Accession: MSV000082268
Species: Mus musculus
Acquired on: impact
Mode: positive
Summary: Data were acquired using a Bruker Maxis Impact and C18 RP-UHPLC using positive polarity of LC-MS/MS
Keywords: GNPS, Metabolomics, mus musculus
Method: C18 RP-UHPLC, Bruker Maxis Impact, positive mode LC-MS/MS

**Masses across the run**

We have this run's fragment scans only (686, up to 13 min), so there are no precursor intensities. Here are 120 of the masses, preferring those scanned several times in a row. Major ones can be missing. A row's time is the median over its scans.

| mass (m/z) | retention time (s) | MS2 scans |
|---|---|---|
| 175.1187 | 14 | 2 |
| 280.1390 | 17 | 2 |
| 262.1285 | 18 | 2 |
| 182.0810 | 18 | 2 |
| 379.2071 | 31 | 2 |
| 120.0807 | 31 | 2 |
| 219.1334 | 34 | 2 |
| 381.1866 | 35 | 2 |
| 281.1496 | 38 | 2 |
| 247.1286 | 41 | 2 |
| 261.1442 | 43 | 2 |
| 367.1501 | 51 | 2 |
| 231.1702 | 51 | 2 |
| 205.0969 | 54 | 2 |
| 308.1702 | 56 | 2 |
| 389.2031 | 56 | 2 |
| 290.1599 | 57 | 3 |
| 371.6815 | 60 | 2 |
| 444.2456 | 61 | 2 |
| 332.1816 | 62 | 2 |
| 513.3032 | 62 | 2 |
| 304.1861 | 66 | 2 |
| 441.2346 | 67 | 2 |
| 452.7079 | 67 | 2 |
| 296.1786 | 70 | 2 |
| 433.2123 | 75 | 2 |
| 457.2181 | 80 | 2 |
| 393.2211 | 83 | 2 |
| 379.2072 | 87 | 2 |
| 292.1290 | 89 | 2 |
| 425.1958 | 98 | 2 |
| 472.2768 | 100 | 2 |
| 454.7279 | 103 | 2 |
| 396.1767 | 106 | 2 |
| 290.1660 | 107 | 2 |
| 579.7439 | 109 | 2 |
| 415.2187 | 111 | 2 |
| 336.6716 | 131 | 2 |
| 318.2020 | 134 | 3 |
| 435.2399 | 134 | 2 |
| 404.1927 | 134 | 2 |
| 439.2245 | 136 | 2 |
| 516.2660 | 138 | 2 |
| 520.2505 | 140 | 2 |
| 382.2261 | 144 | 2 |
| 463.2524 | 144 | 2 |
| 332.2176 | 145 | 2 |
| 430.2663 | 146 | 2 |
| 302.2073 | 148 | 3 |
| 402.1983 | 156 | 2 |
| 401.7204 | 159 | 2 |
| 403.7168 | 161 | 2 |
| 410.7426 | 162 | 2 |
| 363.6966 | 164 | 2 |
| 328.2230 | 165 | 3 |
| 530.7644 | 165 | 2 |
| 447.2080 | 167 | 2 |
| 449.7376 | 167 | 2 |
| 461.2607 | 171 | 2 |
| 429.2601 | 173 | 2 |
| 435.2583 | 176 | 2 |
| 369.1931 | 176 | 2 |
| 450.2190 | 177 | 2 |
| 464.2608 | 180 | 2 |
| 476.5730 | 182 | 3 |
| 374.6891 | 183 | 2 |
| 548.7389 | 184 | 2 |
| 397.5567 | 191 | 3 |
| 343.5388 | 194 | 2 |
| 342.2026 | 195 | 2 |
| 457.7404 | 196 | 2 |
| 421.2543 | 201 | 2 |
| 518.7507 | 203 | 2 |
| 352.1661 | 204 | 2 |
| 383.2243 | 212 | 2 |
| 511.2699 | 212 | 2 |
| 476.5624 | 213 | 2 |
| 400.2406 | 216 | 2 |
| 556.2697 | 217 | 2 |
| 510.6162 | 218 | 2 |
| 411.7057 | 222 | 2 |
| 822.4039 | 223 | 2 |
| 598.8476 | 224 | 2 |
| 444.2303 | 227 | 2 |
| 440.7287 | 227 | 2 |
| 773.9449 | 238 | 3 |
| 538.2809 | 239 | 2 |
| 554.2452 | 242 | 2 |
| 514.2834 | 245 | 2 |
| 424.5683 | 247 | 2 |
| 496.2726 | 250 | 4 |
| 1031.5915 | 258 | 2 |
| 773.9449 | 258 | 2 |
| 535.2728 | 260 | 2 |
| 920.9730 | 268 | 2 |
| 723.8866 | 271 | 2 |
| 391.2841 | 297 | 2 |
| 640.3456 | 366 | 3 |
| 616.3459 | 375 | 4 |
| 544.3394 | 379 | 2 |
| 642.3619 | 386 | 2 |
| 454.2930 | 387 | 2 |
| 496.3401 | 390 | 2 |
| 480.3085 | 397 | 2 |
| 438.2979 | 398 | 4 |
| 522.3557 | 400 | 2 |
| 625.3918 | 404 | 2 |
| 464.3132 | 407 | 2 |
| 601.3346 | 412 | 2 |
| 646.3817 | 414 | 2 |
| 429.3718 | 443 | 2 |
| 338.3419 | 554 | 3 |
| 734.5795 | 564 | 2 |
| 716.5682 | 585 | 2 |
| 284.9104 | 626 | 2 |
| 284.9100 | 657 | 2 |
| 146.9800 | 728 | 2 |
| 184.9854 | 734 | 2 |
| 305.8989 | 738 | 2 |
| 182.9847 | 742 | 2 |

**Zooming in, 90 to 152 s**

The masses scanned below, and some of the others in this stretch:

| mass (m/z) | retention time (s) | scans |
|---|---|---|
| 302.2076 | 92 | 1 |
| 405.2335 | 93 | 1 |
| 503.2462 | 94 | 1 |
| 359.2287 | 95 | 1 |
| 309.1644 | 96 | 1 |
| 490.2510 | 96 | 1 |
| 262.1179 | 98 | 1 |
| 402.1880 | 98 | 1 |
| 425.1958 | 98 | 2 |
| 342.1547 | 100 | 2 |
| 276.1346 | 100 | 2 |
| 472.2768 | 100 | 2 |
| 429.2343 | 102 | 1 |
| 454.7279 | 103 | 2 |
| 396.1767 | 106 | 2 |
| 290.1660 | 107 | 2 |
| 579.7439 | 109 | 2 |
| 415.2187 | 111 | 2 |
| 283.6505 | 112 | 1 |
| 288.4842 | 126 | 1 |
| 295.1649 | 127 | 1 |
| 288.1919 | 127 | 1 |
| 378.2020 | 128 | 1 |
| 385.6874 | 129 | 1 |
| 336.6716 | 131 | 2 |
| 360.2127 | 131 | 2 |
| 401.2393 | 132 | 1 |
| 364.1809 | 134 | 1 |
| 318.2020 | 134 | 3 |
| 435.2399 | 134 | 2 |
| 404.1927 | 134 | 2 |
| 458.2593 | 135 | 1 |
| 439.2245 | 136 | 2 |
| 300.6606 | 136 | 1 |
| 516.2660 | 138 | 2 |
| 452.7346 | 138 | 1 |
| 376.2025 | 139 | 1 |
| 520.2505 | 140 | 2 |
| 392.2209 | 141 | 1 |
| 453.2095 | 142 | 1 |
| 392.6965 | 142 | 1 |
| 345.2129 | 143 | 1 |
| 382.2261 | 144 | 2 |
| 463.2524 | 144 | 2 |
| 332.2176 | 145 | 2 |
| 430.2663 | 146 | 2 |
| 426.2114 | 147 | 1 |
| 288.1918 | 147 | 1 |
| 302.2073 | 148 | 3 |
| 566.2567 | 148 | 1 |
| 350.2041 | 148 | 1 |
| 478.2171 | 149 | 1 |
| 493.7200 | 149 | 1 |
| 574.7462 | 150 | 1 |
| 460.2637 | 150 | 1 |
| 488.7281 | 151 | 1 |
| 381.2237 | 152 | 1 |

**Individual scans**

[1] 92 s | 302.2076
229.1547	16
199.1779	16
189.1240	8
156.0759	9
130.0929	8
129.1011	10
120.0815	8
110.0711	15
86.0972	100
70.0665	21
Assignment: Tentative composition C14H28N3O4+.
Candidates for C14H27N3O4 [M+H]+, with the chance of each:
- Leu-Gly-Ile, CCC(C)C(NC(=O)CNC(=O)C(N)CC(C)C)C(=O)O: 0.09
- Ile-Gly-Ile, CCC(C)C(N)C(=O)NCC(=O)NC(C(=O)O)C(C)CC: 0.06
- Ile-Ile-Gly, CCC(C)C(N)C(=O)NC(C(=O)NCC(=O)O)C(C)CC: 0.06
- Ile-Leu-Gly, CCC(C)C(N)C(=O)NC(CC(C)C)C(=O)NCC(=O)O: 0.04
- not listed: 0.75
Assigned peaks:
- 86.0972 C5H12N+
- 110.0711 C5H8N3+ loss of C9H20O4
- 156.0759 C6H10N3O2+ loss of C8H18O2
- 189.1240 C8H17N2O3+ loss of C6H11NO
- 229.1547 C11H21N2O3+ loss of C3H7NO

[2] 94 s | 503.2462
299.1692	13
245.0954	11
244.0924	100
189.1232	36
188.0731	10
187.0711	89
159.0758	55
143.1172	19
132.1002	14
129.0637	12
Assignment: Likely formula C20H34N6O9 ([M+H]+, ion C20H35N6O9+).
Assigned peaks:
- 143.1172 C7H15N2O+
- 159.0758 C6H11N2O3+
- 187.0711 C7H11N2O4+
- 189.1232 C8H17N2O3+
- 244.0924 C9H14N3O5+
- 299.1692 C12H27O8+

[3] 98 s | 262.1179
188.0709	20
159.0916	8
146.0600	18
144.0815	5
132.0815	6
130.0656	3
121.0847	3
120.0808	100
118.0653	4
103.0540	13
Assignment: [M+H]+ of C13H15N3O3; a weak lead is Glycyl-tryptophan, NCC(=O)NC(Cc1c[nH]c2ccccc12)C(=O)O or something close to it.
Assigned peaks:
- 103.0540 C8H7+ loss of C5H9N3O3
- 132.0815 C9H10N+ loss of C4H6N2O3
- 144.0815 C10H10N+ loss of C3H6N2O3
- 146.0600 C9H8NO+ loss of C4H8N2O2
- 159.0916 C10H11N2+ loss of C3H5NO3
- 188.0709 C11H10NO2+ loss of C2H6N2O

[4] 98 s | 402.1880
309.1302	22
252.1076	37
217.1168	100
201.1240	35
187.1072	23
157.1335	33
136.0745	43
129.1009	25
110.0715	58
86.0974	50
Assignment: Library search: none. Formula: undetermined. Fragments with one fitting formula: 157.1335 C8H17N2O+.

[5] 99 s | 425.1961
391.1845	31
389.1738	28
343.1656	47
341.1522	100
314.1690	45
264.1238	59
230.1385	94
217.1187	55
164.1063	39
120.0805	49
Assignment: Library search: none. Formula: undetermined. Precursor loses 2 H2O to 389.1738.

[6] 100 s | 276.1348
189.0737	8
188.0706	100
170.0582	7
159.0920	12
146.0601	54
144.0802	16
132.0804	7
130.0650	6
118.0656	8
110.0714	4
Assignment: [M+H]+ of C14H17N3O3; probably Alanyl-tryptophan, CC(N)C(=O)NC(Cc1c[nH]c2ccccc12)C(=O)O or a near isomer.
Assigned peaks:
- 110.0714 C5H8N3+ loss of C9H10O3
- 118.0656 C8H8N+ loss of C6H10N2O3
- 130.0650 C9H8N+ loss of C5H10N2O3
- 132.0804 C9H10N+ loss of C5H8N2O3
- 144.0802 C10H10N+ loss of C4H8N2O3
- 146.0601 C9H8NO+ loss of C5H10N2O2
- 159.0920 C10H11N2+ loss of C4H7NO3
- 188.0706 C11H10NO2+ loss of C3H8N2O

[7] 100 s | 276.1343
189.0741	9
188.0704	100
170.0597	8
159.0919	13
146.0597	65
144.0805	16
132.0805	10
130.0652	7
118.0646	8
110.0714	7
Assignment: [M+H]+ of C14H17N3O3; probably Alanyl-tryptophan, CC(N)C(=O)NC(Cc1c[nH]c2ccccc12)C(=O)O or a near isomer. Class: Carboxylic acids and derivatives.
Assigned peaks:
- 110.0714 C5H8N3+ loss of C9H10O3
- 118.0646 C8H8N+ loss of C6H10N2O3
- 130.0652 C9H8N+ loss of C5H10N2O3
- 132.0805 C9H10N+ loss of C5H8N2O3
- 144.0805 C10H10N+ loss of C4H8N2O3
- 146.0597 C9H8NO+ loss of C5H10N2O2
- 159.0919 C10H11N2+ loss of C4H7NO3
- 170.0597 C11H8NO+ loss of C3H10N2O2
- 188.0704 C11H10NO2+ loss of C3H8N2O

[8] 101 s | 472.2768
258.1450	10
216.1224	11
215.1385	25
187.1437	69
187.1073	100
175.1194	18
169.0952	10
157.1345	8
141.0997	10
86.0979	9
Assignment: Likely formula C21H37N5O7 ([M+H]+, ion C21H38N5O7+). A better scan would help confirm this.
Candidates for C21H37N5O7 [M+H]+, with the chance of each:
- CC(C)CC(NC(=O)C(N)C(C)O)C(=O)NC(C)C(=O)N1CCCC1C(=O)NC(C)C(=O)O (in silico): 0.14
- not listed: 0.86
Assigned peaks:
- 169.0952 C6H11N5O+•
- 175.1194 C6H15N4O2+
- 187.1073 C8H15N2O3+
- 187.1437 C9H19N2O2+
- 215.1385 C10H19N2O3+
- 216.1224 C10H18NO4+
- 258.1450 C11H20N3O4+

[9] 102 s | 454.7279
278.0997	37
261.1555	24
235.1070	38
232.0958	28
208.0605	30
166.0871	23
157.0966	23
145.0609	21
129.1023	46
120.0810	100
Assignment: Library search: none. Formula: undetermined. Fragments with one fitting formula: 145.0609 C5H9N2O3+.

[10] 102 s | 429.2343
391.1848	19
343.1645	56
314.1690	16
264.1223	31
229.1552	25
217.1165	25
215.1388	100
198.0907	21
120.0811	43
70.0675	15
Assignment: Likely formula C19H32N4O7 ([M+H]+, ion C19H33N4O7+). Class: Polypeptides. A better scan would help confirm this.
Candidates for C19H32N4O7 [M+H]+, with the chance of each:
- CC(C)C(N)C(=O)NC(CC(=O)O)C(=O)N1CCCC1C(=O)NC(C(=O)O)C(C)C (in silico): 0.20
- not listed: 0.80
Assigned peaks:
- 198.0907 C13H12NO+
- 215.1388 C10H19N2O3+
- 229.1552 C11H21N2O3+
- 264.1223 C14H18NO4+ loss of C5H15N3O3

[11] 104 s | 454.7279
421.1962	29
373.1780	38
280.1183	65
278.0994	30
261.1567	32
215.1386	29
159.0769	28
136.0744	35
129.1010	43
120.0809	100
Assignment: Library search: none. Formula: undetermined.

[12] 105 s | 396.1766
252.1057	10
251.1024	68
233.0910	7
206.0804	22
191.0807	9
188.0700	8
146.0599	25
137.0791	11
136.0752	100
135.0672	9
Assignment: [M+H]+ of C18H25N3O7; a weak lead is Asp-Tyr-Val, CC(C)C(NC(=O)C(Cc1ccc(O)cc1)NC(=O)C(N)CC(=O)O)C(=O)O or something close to it.
Assigned peaks:
- 136.0752 C8H10NO+
- 146.0599 C9H8NO+
- 188.0700 C11H10NO2+
- 191.0807 C10H11N2O2+
- 206.0804 C11H12NO3+ loss of C7H14N2O4
- 233.0910 C12H13N2O3+ loss of C6H13NO4
- 251.1024 C12H15N2O4+ loss of C6H11NO3

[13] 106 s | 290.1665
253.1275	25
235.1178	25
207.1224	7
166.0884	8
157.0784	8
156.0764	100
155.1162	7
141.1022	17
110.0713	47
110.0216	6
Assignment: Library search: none. Formula: undetermined. Fragments with one fitting formula: 110.0713 C5H8N3+.

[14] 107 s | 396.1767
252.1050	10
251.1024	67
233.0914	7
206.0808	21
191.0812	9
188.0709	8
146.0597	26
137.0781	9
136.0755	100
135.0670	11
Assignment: [M+H]+ of C18H25N3O7; a weak lead is Asp-Tyr-Val, CC(C)C(NC(=O)C(Cc1ccc(O)cc1)NC(=O)C(N)CC(=O)O)C(=O)O or something close to it.
Assigned peaks:
- 135.0670 C8H9NO+•
- 136.0755 C8H10NO+
- 146.0597 C9H8NO+
- 188.0709 C11H10NO2+
- 191.0812 C10H11N2O2+
- 206.0808 C11H12NO3+ loss of C7H14N2O4
- 233.0914 C12H13N2O3+ loss of C6H13NO4
- 251.1024 C12H15N2O4+ loss of C6H11NO3

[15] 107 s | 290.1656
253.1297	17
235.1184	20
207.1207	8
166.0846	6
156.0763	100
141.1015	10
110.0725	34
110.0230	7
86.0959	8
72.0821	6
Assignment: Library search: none. Formula: undetermined. Fragments with one fitting formula: 156.0763 C6H10N3O2+, 86.0959 C5H12N+.

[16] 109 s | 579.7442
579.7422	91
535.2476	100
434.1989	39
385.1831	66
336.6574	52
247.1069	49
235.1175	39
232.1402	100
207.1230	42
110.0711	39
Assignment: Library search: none. Formula: undetermined. Fragments with one fitting formula: 110.0711 C5H8N3+.

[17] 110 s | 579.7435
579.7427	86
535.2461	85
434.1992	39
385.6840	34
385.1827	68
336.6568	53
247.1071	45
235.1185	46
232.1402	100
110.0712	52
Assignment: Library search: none. Formula: undetermined. Fragments with one fitting formula: 110.0712 C5H8N3+.

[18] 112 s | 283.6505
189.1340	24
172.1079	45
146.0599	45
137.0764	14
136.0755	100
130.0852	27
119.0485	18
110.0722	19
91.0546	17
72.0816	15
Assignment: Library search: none. Formula: undetermined.

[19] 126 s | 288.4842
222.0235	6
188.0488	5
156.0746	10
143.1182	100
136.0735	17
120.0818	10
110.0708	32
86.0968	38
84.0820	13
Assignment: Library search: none. Formula: undetermined. Fragments with one fitting formula: 86.0968 C5H12N+.

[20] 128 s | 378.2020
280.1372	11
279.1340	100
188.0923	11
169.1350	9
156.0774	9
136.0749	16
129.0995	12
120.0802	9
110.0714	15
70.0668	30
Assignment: [M+H]+ of C19H27N3O5; a weak lead is Val-Pro-Tyr, CC(C)C(N)C(=O)N1CCCC1C(=O)NC(Cc1ccc(O)cc1)C(=O)O or something close to it.
Assigned peaks:
- 110.0714 C5H8N3+
- 136.0749 C8H10NO+
- 156.0774 C6H10N3O2+
- 188.0923 C8H14NO4+ loss of C11H14N2O
- 279.1340 C14H19N2O4+ loss of C5H9NO

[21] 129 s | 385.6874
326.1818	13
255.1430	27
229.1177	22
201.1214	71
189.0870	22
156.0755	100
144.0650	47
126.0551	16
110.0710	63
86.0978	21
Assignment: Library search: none. Formula: undetermined. Fragments with one fitting formula: 144.0650 C6H10NO3+, 126.0551 C6H8NO2+, 110.0710 C5H8N3+.

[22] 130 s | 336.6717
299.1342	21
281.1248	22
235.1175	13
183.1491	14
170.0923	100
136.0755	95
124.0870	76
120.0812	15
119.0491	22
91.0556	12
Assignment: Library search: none. Formula: undetermined. Fragments with one fitting formula: 136.0755 C8H10NO+, 124.0870 C6H10N3+.

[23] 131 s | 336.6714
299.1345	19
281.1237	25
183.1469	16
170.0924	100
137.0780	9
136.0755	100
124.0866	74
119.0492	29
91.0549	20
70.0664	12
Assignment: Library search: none. Formula: undetermined. Fragments with one fitting formula: 136.0755 C8H10NO+, 124.0866 C6H10N3+.

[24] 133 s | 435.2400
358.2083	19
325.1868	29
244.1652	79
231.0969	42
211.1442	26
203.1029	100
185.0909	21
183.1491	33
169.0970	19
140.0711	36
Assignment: Likely magnesium adduct ion: MgC15H38N3O8Na+.

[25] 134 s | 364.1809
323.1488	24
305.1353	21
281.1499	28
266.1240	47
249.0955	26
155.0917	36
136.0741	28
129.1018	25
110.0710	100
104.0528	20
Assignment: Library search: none. Formula: undetermined. Fragments with one fitting formula: 110.0710 C5H8N3+.

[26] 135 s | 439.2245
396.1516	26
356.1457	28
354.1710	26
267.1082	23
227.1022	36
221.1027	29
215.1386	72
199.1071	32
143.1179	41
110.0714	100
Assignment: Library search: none. Formula: undetermined. Fragments with one fitting formula: 143.1179 C7H15N2O+, 110.0714 C5H8N3+.

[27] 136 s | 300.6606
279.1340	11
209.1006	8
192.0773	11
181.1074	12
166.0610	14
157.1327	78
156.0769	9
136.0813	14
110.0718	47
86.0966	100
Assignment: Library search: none. Formula: undetermined. Fragments with one fitting formula: 86.0966 C5H12N+.

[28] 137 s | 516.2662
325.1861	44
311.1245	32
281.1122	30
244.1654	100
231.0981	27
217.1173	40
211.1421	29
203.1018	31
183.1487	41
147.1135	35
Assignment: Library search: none. Formula: undetermined.

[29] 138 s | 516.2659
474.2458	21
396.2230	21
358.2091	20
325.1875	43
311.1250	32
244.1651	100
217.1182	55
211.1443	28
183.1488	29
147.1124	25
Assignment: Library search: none. Formula: undetermined. Fragments with one fitting formula: 147.1124 C6H15N2O2+.

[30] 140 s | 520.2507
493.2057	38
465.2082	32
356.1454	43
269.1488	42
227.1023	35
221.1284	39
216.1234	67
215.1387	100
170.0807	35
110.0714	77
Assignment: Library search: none. Formula: undetermined. Fragments with one fitting formula: 110.0714 C5H8N3+.

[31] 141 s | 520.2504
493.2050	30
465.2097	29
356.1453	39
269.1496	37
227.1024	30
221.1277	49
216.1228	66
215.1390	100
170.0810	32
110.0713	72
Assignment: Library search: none. Ranked ion formulas (unconfirmed): C22H38N3O11+, score 0.33. Fragments with one fitting formula: 170.0810 C8H12NO3+, 110.0713 C5H8N3+.

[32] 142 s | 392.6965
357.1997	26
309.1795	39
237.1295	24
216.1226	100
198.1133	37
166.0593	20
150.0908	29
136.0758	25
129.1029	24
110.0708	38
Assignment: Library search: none. Formula: undetermined. Fragments with one fitting formula: 136.0758 C8H10NO+, 110.0708 C5H8N3+.

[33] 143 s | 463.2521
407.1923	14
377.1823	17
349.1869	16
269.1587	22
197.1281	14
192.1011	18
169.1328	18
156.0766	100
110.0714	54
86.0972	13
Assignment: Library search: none. Formula: undetermined. Fragments with one fitting formula: 156.0766 C6H10N3O2+, 110.0714 C5H8N3+.

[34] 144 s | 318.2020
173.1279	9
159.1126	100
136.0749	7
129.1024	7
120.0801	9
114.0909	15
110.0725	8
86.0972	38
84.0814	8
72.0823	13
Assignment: Likely formula C14H27N3O5 ([M+H]+, ion C14H28N3O5+). Class: Carboxylic acids and derivatives.
Candidates for C14H27N3O5 [M+H]+, with the chance of each:
- Ser-Val-Ile, CCC(C)C(NC(=O)C(NC(=O)C(N)CO)C(C)C)C(=O)O: 0.20
- Ser-Val-Leu, CC(C)CC(NC(=O)C(NC(=O)C(N)CO)C(C)C)C(=O)O: 0.15
- Ser-Leu-Val, CC(C)CC(NC(=O)C(N)CO)C(=O)NC(C(=O)O)C(C)C: 0.07
- not listed: 0.58
Assigned peaks:
- 84.0814 C5H10N+
- 86.0972 C5H12N+
- 114.0909 C6H12NO+
- 136.0749 C8H10NO+
- 159.1126 C7H15N2O2+ loss of C7H13NO3
- 173.1279 C8H17N2O2+ loss of C6H11NO3

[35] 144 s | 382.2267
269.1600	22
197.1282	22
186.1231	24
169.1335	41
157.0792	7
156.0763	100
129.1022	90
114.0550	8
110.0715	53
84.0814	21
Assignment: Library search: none. Formula: undetermined. Fragments with one fitting formula: 169.1335 C9H17N2O+, 156.0763 C6H10N3O2+, 114.0550 C5H8NO2+, 110.0715 C5H8N3+, 84.0814 C5H10N+.

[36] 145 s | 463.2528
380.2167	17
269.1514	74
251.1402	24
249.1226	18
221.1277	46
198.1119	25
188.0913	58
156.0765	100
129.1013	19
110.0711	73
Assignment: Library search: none. Formula: undetermined. Fragments with one fitting formula: 156.0765 C6H10N3O2+, 110.0711 C5H8N3+.

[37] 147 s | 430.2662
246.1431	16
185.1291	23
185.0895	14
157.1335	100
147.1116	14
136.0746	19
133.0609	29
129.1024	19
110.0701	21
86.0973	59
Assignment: Tentative composition C19H36N5O6+.
Assigned peaks:
- 86.0973 C5H12N+
- 133.0609 C4H9N2O3+
- 136.0746 C6H8N4+•
- 157.1335 C8H17N2O+
- 185.1291 C9H17N2O2+

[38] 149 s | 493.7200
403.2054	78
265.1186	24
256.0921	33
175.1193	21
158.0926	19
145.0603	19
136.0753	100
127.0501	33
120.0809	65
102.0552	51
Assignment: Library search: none. Formula: undetermined. Fragments with one fitting formula: 158.0926 C6H12N3O2+, 145.0603 C5H9N2O3+, 127.0501 C5H7N2O2+, 102.0552 C4H8NO2+.

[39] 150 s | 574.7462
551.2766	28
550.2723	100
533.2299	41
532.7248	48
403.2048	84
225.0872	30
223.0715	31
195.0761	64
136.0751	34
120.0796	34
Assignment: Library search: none. Formula: undetermined.

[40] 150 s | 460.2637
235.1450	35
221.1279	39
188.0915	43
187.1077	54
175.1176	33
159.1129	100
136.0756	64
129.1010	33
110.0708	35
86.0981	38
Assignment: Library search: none. Formula: undetermined. Fragments with one fitting formula: 159.1129 C7H15N2O2+, 136.0756 C8H10NO+, 110.0708 C5H8N3+.

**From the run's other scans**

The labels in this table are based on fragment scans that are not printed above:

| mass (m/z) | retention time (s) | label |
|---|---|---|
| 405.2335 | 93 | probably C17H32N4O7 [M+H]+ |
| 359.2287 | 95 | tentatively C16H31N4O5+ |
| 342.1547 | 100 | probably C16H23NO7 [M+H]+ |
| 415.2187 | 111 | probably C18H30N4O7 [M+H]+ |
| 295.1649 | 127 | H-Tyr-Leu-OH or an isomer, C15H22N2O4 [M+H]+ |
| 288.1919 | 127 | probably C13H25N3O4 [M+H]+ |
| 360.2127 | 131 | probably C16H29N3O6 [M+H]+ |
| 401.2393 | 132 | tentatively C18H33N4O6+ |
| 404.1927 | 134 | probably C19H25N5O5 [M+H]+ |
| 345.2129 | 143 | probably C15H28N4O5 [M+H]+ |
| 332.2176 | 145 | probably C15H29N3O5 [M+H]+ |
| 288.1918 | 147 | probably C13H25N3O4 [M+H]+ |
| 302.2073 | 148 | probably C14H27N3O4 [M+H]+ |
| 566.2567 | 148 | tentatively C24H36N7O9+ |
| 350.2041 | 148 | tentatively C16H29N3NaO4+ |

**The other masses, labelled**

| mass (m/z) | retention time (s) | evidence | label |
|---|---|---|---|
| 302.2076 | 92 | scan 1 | tentatively C14H28N3O4+ |
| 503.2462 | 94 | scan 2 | probably C20H34N6O9 [M+H]+ |
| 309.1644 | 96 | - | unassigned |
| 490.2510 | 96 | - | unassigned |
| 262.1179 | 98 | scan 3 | tentatively Glycyl-tryptophan or an isomer, C13H15N3O3 [M+H]+ |
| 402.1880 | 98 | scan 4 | unassigned |
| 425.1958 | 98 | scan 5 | unassigned |
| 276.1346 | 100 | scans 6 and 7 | likely Alanyl-tryptophan or an isomer, C14H17N3O3 [M+H]+ |
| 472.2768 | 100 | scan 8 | probably C21H37N5O7 [M+H]+ |
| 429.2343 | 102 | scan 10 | probably C19H32N4O7 [M+H]+ |
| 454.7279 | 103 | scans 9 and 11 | unassigned |
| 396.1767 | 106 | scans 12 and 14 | tentatively Asp-Tyr-Val or an isomer, C18H25N3O7 [M+H]+ |
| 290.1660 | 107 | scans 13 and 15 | unassigned |
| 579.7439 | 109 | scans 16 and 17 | unassigned |
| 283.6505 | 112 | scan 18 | unassigned |
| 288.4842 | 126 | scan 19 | unassigned |
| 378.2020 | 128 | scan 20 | tentatively Val-Pro-Tyr or an isomer, C19H27N3O5 [M+H]+ |
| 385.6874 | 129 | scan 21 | unassigned |
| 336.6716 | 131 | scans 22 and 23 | unassigned |
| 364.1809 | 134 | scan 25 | unassigned |
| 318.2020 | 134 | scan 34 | probably C14H27N3O5 [M+H]+ |
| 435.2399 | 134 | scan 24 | probably a magnesium adduct ion |
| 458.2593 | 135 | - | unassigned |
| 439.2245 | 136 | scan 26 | unassigned |
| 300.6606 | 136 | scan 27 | unassigned |
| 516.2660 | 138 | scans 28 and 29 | unassigned |
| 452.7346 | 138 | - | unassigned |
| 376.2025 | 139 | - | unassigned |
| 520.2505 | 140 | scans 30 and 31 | unassigned |
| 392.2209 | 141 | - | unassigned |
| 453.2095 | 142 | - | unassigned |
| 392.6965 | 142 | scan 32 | unassigned |
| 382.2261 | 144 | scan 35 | unassigned |
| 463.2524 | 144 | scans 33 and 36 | unassigned |
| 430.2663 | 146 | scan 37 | tentatively C19H36N5O6+ |
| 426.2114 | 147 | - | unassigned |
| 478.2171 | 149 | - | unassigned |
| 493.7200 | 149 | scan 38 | unassigned |
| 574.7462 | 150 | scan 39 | unassigned |
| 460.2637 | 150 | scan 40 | unassigned |
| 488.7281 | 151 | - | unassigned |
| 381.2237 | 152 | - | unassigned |